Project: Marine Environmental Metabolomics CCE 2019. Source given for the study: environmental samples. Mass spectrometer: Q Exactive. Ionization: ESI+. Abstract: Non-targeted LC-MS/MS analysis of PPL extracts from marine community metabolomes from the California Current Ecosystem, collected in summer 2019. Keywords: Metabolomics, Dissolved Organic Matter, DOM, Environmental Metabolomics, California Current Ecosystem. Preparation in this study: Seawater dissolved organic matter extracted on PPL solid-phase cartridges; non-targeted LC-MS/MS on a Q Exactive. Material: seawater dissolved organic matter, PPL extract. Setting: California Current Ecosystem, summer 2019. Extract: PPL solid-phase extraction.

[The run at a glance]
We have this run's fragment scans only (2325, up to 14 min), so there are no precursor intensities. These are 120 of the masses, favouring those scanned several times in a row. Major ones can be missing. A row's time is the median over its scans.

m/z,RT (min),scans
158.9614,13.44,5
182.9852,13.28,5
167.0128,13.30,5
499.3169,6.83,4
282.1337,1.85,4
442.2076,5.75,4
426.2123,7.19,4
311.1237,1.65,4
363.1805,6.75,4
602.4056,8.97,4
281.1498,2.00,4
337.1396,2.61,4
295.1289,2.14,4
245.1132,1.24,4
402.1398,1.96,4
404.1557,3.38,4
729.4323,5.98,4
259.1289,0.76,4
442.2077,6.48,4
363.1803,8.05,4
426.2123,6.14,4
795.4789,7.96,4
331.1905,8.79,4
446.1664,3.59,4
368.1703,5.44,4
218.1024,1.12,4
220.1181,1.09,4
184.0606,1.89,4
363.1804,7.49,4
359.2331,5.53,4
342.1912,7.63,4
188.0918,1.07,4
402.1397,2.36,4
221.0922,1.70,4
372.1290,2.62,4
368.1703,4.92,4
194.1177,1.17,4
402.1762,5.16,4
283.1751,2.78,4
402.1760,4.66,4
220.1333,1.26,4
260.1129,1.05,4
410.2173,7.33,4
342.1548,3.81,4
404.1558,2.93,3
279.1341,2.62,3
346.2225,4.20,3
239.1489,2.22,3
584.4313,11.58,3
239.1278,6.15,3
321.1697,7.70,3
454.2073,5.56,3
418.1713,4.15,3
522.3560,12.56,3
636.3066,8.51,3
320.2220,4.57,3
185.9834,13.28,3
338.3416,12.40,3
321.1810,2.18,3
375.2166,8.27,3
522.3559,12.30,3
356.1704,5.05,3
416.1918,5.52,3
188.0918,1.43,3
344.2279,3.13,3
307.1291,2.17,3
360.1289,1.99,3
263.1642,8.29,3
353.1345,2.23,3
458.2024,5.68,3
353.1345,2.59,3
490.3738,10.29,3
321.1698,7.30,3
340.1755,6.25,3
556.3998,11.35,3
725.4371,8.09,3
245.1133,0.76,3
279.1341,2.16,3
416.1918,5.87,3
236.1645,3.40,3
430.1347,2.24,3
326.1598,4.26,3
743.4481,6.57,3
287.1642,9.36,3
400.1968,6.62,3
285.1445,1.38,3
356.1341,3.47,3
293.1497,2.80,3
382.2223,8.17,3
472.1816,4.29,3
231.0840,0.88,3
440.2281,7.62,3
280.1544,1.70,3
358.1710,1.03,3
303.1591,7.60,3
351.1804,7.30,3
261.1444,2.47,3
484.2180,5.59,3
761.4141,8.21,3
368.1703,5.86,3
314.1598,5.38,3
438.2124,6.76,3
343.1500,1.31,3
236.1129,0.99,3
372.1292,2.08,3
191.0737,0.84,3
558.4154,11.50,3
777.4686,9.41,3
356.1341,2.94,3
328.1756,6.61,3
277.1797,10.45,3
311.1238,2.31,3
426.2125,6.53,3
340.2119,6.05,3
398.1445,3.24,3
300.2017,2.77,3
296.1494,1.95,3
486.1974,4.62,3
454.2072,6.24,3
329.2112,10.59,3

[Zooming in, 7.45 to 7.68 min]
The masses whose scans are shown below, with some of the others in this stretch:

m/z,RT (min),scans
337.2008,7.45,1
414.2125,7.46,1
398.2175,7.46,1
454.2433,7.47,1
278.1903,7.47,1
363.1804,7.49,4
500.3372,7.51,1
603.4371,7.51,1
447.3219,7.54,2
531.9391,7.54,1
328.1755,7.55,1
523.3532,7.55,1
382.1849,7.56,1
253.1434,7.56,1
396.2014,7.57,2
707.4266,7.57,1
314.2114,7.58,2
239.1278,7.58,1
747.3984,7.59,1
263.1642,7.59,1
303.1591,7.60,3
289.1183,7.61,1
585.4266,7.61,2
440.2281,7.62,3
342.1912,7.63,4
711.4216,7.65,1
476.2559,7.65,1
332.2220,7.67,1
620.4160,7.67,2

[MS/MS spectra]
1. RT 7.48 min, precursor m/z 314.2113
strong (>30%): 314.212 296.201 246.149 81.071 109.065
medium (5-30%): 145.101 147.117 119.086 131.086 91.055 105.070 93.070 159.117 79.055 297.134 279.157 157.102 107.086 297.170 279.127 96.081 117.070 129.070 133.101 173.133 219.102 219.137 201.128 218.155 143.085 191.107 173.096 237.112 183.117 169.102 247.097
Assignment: Composition C20H28NO2+; not identified further.
Peaks:
  314.212 C20H28NO2+ (precursor)
  296.201 C20H26NO+ loss of H2O
  246.149 C15H20NO2+ loss of C5H8
  218.155 C14H20NO+ loss of C6H8O
  201.128 C14H17O+
  191.107 C12H15O2+
  183.117 C14H15+
  173.133 C13H17+
  173.096 C12H13O+
  169.102 C13H13+
  159.117 C12H15+
  157.102 C12H13+
  147.117 C11H15+
  143.085 C11H11+
  131.086 C10H11+
  129.070 C10H9+
  119.086 C9H11+
  117.070 C9H9+
  109.065 C7H9O+
  107.086 C8H11+
  105.070 C8H9+
  96.081 C6H10N+
  93.070 C7H9+
  91.055 C7H7+
  81.071 C6H9+
  79.055 C6H7+

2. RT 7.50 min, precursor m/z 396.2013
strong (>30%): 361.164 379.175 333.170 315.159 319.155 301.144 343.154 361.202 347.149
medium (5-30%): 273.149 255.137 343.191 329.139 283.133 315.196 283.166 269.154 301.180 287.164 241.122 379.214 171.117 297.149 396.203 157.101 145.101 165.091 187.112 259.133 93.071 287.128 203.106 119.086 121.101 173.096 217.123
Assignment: C20H30NO7+; most likely C20H26O7 as [M+NH4]+. No structure assigned.
Peaks:
  396.203 C20H30NO7+ (precursor)
  347.149 C19H23O6+
  333.170 C19H25O5+ loss of CH5NO2
  329.139 C19H21O5+
  319.155 C18H23O5+ loss of C2H7NO2
  315.159 C19H23O4+
  301.144 C18H21O4+
  297.149 C19H21O3+
  287.164 C18H23O3+
  287.128 C17H19O4+
  283.133 C18H19O3+
  273.149 C17H21O3+
  269.154 C18H21O2+
  259.133 C16H19O3+
  217.123 C14H17O2+
  203.106 C13H15O2+
  187.112 C13H15O+
  173.096 C12H13O+
  171.117 C13H15+
  165.091 C10H13O2+
  157.101 C12H13+
  121.101 C9H13+
  119.086 C9H11+
  93.071 C7H9+

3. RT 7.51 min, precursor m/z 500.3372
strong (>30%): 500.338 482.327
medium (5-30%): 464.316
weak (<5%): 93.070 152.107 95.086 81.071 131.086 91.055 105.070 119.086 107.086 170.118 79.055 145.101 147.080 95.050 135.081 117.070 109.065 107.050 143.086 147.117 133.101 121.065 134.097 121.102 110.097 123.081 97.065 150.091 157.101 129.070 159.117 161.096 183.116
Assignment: Composition C30H46NO5+; not identified further.
Peaks:
  500.338 C30H46NO5+ (precursor)
  482.327 C30H44NO4+ loss of H2O
  464.316 C30H42NO3+ loss of 2 H2O
  170.118 C9H16NO2+
  161.096 C11H13O+
  159.117 C12H15+
  157.101 C12H13+
  152.107 C9H14NO+
  150.091 C9H12NO+
  147.117 C11H15+
  147.080 C10H11O+
  143.086 C11H11+
  135.081 C9H11O+
  134.097 C9H12N+
  131.086 C10H11+
  129.070 C10H9+
  123.081 C8H11O+
  121.102 C9H13+
  121.065 C8H9O+
  119.086 C9H11+
  117.070 C9H9+
  110.097 C7H12N+
  109.065 C7H9O+
  107.086 C8H11+
  107.050 C7H7O+
  105.070 C8H9+
  97.065 C6H9O+
  95.086 C7H11+
  95.050 C6H7O+
  93.070 C7H9+
  91.055 C7H7+
  81.071 C6H9+
  79.055 C6H7+

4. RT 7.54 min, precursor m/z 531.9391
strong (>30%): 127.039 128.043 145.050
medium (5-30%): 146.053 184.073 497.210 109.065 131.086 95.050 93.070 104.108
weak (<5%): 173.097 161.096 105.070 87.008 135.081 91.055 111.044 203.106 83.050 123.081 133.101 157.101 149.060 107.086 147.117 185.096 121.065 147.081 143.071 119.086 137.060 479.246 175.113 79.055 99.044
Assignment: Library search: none. No confident formula. Low-mass fragments fit 145.050 C6H9O4+, 131.086 C10H11+, 127.039 C6H7O3+, 109.065 C7H9O+, 104.108 C5H14NO+, 95.050 C6H7O+, 93.070 C7H9+.

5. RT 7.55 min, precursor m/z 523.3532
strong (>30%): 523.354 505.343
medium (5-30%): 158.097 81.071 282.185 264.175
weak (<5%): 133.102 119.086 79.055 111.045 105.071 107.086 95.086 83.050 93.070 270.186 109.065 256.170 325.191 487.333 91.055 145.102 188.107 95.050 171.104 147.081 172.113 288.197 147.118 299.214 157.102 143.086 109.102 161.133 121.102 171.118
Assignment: Composition C32H47N2O4+; not identified further.
Peaks:
  523.354 C32H47N2O4+ (precursor)
  505.343 C32H45N2O3+ loss of H2O
  487.333 C32H43N2O2+ loss of 2 H2O
  288.197 C18H26NO2+
  270.186 C18H24NO+
  264.175 C19H22N+
  256.170 C17H22NO+
  188.107 C12H14NO+
  172.113 C12H14N+
  171.118 C13H15+
  161.133 C12H17+
  158.097 C11H12N+
  157.102 C12H13+
  147.118 C11H15+
  147.081 C10H11O+
  143.086 C11H11+
  121.102 C9H13+
  119.086 C9H11+
  111.045 C6H7O2+
  109.102 C8H13+
  109.065 C7H9O+
  107.086 C8H11+
  105.071 C8H9+
  95.086 C7H11+
  95.050 C6H7O+
  93.070 C7H9+
  91.055 C7H7+
  83.050 C5H7O+
  81.071 C6H9+
  79.055 C6H7+

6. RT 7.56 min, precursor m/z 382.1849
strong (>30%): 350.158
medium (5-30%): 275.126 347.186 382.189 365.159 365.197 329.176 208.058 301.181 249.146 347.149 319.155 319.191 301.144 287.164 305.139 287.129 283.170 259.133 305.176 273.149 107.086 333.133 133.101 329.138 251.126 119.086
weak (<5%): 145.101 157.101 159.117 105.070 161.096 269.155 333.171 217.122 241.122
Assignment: Ion formula probably C19H28NO7+. This scan alone may not settle the call.

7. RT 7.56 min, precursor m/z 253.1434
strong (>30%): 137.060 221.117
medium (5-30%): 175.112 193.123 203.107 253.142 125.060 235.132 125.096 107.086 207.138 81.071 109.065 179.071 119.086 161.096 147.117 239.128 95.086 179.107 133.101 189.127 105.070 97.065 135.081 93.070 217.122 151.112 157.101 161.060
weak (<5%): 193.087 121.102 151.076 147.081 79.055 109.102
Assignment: Composition C14H21O4+; not identified further.
Peaks:
  253.142 C14H21O4+ (precursor)
  239.128 C13H19O4+ loss of CH2
  221.117 C13H17O3+ loss of CH4O
  217.122 C14H17O2+ loss of 2 H2O
  207.138 C13H19O2+ loss of CH2O2
  203.107 C13H15O2+
  193.123 C12H17O2+ loss of C2H4O2
  193.087 C11H13O3+ loss of C3H8O
  189.127 C13H17O+ loss of CH2O2 + H2O
  179.107 C11H15O2+ loss of C3H6O2
  179.071 C10H11O3+ loss of C4H10O
  175.112 C12H15O+ loss of C2H6O3
  161.096 C11H13O+ loss of C3H8O3
  157.101 C12H13+
  151.112 C10H15O+
  151.076 C9H11O2+
  147.117 C11H15+
  147.081 C10H11O+
  137.060 C8H9O2+
  135.081 C9H11O+
  125.096 C8H13O+
  125.060 C7H9O2+
  121.102 C9H13+
  119.086 C9H11+
  109.102 C8H13+
  109.065 C7H9O+
  107.086 C8H11+
  105.070 C8H9+
  97.065 C6H9O+
  95.086 C7H11+
  93.070 C7H9+
  81.071 C6H9+
  79.055 C6H7+

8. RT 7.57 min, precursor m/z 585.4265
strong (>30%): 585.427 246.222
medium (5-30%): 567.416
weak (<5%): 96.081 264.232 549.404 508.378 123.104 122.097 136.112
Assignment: Composition C35H57N2O5+; not identified further.
Peaks:
  585.427 C35H57N2O5+ (precursor)
  567.416 C35H55N2O4+ loss of H2O
  246.222 C17H28N+
  96.081 C6H10N+

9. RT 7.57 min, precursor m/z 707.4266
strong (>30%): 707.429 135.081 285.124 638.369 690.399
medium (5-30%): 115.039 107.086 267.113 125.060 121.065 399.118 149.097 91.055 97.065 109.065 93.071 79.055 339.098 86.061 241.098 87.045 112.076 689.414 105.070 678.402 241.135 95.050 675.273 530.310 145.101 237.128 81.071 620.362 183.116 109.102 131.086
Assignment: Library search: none. No confident formula. Low-mass fragments fit 149.097 C10H13O+, 135.081 C9H11O+, 131.086 C10H11+, 125.060 C7H9O2+, 121.065 C8H9O+, 115.039 C5H7O3+, 112.076 C6H10NO+, 109.102 C8H13+, 109.065 C7H9O+, 107.086 C8H11+, 105.070 C8H9+, 97.065 C6H9O+, 95.050 C6H7O+, 91.055 C7H7+, 81.071 C6H9+.

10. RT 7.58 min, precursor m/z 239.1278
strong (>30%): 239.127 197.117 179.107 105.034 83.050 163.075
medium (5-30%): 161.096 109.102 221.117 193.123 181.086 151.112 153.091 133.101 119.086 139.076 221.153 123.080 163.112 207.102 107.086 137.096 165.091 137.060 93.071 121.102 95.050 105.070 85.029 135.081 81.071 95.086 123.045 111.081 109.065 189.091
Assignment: Composition C13H19O4+; not identified further.
Peaks:
  239.127 C13H19O4+ (precursor)
  207.102 C12H15O3+ loss of CH4O
  197.117 C11H17O3+ loss of C2H2O
  193.123 C12H17O2+ loss of CH2O2
  189.091 C12H13O2+
  181.086 C10H13O3+ loss of C3H6O
  179.107 C11H15O2+ loss of C2H4O2
  165.091 C10H13O2+ loss of C3H6O2
  163.112 C11H15O+ loss of C2H4O3
  163.075 C10H11O2+ loss of C3H8O2
  161.096 C11H13O+ loss of C2H6O3
  153.091 C9H13O2+ loss of C4H6O2
  151.112 C10H15O+ loss of C3H4O3
  139.076 C8H11O2+
  137.096 C9H13O+
  137.060 C8H9O2+
  135.081 C9H11O+
  123.080 C8H11O+
  123.045 C7H7O2+
  121.102 C9H13+
  119.086 C9H11+
  111.081 C7H11O+
  109.102 C8H13+
  109.065 C7H9O+
  107.086 C8H11+
  105.070 C8H9+
  105.034 C7H5O+
  95.086 C7H11+
  95.050 C6H7O+
  93.071 C7H9+
  85.029 C4H5O2+
  83.050 C5H7O+
  81.071 C6H9+

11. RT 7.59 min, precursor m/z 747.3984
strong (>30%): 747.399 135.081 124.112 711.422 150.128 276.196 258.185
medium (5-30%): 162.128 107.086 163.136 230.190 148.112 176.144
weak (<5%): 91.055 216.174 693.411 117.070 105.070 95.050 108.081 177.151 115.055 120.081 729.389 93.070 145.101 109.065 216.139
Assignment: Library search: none. No confident formula. Low-mass fragments fit 162.128 C11H16N+, 150.128 C10H16N+, 148.112 C10H14N+, 135.081 C9H11O+, 124.112 C8H14N+, 107.086 C8H11+, 91.055 C7H7+.

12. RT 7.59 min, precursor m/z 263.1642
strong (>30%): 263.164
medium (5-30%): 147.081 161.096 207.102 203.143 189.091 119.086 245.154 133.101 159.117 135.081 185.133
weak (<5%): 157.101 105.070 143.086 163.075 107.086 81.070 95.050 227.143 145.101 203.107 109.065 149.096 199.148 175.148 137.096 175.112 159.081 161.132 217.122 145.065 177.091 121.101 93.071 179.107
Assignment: Composition C16H23O3+; not identified further.
Peaks:
  263.164 C16H23O3+ (precursor)
  245.154 C16H21O2+ loss of H2O
  227.143 C16H19O+ loss of 2 H2O
  217.122 C14H17O2+ loss of C2H6O
  207.102 C12H15O3+ loss of C4H8
  203.143 C14H19O+ loss of C2H4O2
  203.107 C13H15O2+ loss of C3H8O
  199.148 C15H19+ loss of CH2O2 + H2O
  189.091 C12H13O2+ loss of C4H10O
  185.133 C14H17+ loss of C2H6O3
  179.107 C11H15O2+ loss of C5H8O
  177.091 C11H13O2+ loss of C5H10O
  175.148 C13H19+ loss of C3H4O3
  175.112 C12H15O+ loss of C4H8O2
  163.075 C10H11O2+
  161.132 C12H17+
  161.096 C11H13O+
  159.117 C12H15+
  159.081 C11H11O+
  157.101 C12H13+
  149.096 C10H13O+
  147.081 C10H11O+
  145.065 C10H9O+
  143.086 C11H11+
  137.096 C9H13O+
  135.081 C9H11O+
  121.101 C9H13+
  119.086 C9H11+
  109.065 C7H9O+
  107.086 C8H11+
  105.070 C8H9+
  95.050 C6H7O+
  93.071 C7H9+
  81.070 C6H9+

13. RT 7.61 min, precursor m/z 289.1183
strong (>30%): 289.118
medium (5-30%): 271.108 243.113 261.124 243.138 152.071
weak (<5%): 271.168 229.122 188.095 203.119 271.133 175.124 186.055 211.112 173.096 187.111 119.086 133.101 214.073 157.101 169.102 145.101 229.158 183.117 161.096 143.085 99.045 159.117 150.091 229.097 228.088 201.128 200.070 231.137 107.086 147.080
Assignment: C15H17N2O4+; most likely C15H16N2O4 as [M+H]+. No structure assigned.
Peaks:
  289.118 C15H17N2O4+ (precursor)
  271.108 C15H15N2O3+ loss of H2O
  261.124 C14H17N2O3+ loss of CO
  243.113 C14H15N2O2+ loss of CH2O2
  229.097 C13H13N2O2+ loss of C2H4O2
  203.119 C12H15N2O+ loss of C3H2O3
  201.128 C14H17O+ loss of CN2O3
  200.070 C12H10NO2+ loss of C3H7NO2
  188.095 C11H12N2O+•
  186.055 C11H8NO2+
  183.117 C14H15+
  175.124 C11H15N2+
  173.096 C12H13O+
  169.102 C13H13+
  161.096 C11H13O+
  159.117 C12H15+
  157.101 C12H13+
  152.071 C8H10NO2+
  150.091 C9H12NO+
  147.080 C10H11O+
  143.085 C11H11+
  119.086 C9H11+
  107.086 C8H11+
  99.045 C5H7O2+

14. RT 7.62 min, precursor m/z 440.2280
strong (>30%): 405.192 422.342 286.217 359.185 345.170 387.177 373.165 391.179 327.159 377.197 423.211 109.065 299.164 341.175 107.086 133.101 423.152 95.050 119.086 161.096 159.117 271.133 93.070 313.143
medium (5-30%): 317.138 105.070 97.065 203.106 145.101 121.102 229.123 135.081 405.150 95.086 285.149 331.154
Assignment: Composition C22H34NO8+; not identified further.
Peaks:
  405.192 C22H29O7+ loss of H2O + NH3
  377.197 C21H29O6+ loss of CH5NO2
  373.165 C21H25O6+
  345.170 C20H25O5+
  341.175 C21H25O4+
  331.154 C19H23O5+
  299.164 C19H23O3+
  286.217 C19H28NO+
  229.123 C15H17O2+
  203.106 C13H15O2+
  161.096 C11H13O+
  159.117 C12H15+
  135.081 C9H11O+
  121.102 C9H13+
  119.086 C9H11+
  109.065 C7H9O+
  107.086 C8H11+
  105.070 C8H9+
  97.065 C6H9O+
  95.086 C7H11+
  95.050 C6H7O+
  93.070 C7H9+

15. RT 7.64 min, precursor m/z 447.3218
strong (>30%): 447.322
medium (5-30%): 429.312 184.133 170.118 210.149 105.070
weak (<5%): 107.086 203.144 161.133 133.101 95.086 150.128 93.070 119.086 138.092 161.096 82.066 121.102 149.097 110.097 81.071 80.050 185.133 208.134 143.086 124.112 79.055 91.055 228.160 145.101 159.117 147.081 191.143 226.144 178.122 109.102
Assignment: Composition C26H43N2O4+; not identified further.
Peaks:
  447.322 C26H43N2O4+ (precursor)
  429.312 C26H41N2O3+ loss of H2O
  228.160 C12H22NO3+
  226.144 C12H20NO3+
  210.149 C12H20NO2+
  208.134 C12H18NO2+
  203.144 C14H19O+
  191.143 C13H19O+
  185.133 C14H17+
  184.133 C10H18NO2+
  178.122 C11H16NO+
  170.118 C9H16NO2+
  161.133 C12H17+
  161.096 C11H13O+
  159.117 C12H15+
  150.128 C10H16N+
  149.097 C10H13O+
  147.081 C10H11O+
  143.086 C11H11+
  138.092 C8H12NO+
  124.112 C8H14N+
  121.102 C9H13+
  119.086 C9H11+
  110.097 C7H12N+
  109.102 C8H13+
  107.086 C8H11+
  105.070 C8H9+
  95.086 C7H11+
  93.070 C7H9+
  91.055 C7H7+
  82.066 C5H8N+
  81.071 C6H9+
  80.050 C5H6N+
  79.055 C6H7+

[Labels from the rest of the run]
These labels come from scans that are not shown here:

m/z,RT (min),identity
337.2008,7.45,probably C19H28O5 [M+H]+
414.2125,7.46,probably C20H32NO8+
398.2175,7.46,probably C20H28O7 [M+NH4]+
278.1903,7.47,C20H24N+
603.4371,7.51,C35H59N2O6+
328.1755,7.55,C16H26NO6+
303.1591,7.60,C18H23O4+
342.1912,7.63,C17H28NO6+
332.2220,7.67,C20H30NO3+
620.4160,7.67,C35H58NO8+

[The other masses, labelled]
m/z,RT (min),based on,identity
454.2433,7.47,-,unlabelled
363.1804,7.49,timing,probably [M+H-H2O]+ of the molecule that gives 398.2175 (C20H28O7)
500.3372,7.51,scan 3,C30H46NO5+
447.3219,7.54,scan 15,C26H43N2O4+
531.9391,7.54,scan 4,unlabelled
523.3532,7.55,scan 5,C32H47N2O4+
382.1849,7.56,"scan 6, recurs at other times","tentatively C19H28NO7+ (perhaps background, or a peak's tail)"
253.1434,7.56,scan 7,C14H21O4+
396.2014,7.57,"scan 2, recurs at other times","probably C20H26O7 [M+NH4]+ (perhaps background, or a peak's tail)"
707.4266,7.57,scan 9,unlabelled
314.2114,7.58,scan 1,C20H28NO2+
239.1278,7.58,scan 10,C13H19O4+
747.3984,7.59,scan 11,unlabelled
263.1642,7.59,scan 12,C16H23O3+
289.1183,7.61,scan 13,probably C15H16N2O4 [M+H]+
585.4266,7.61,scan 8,C35H57N2O5+
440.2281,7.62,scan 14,C22H34NO8+
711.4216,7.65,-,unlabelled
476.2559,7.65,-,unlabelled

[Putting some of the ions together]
- At 7.46 min, 2 masses probably come from one molecule, C20H28O7: 398.2175 [M+NH4]+ and 363.1804 [M+H-H2O]+.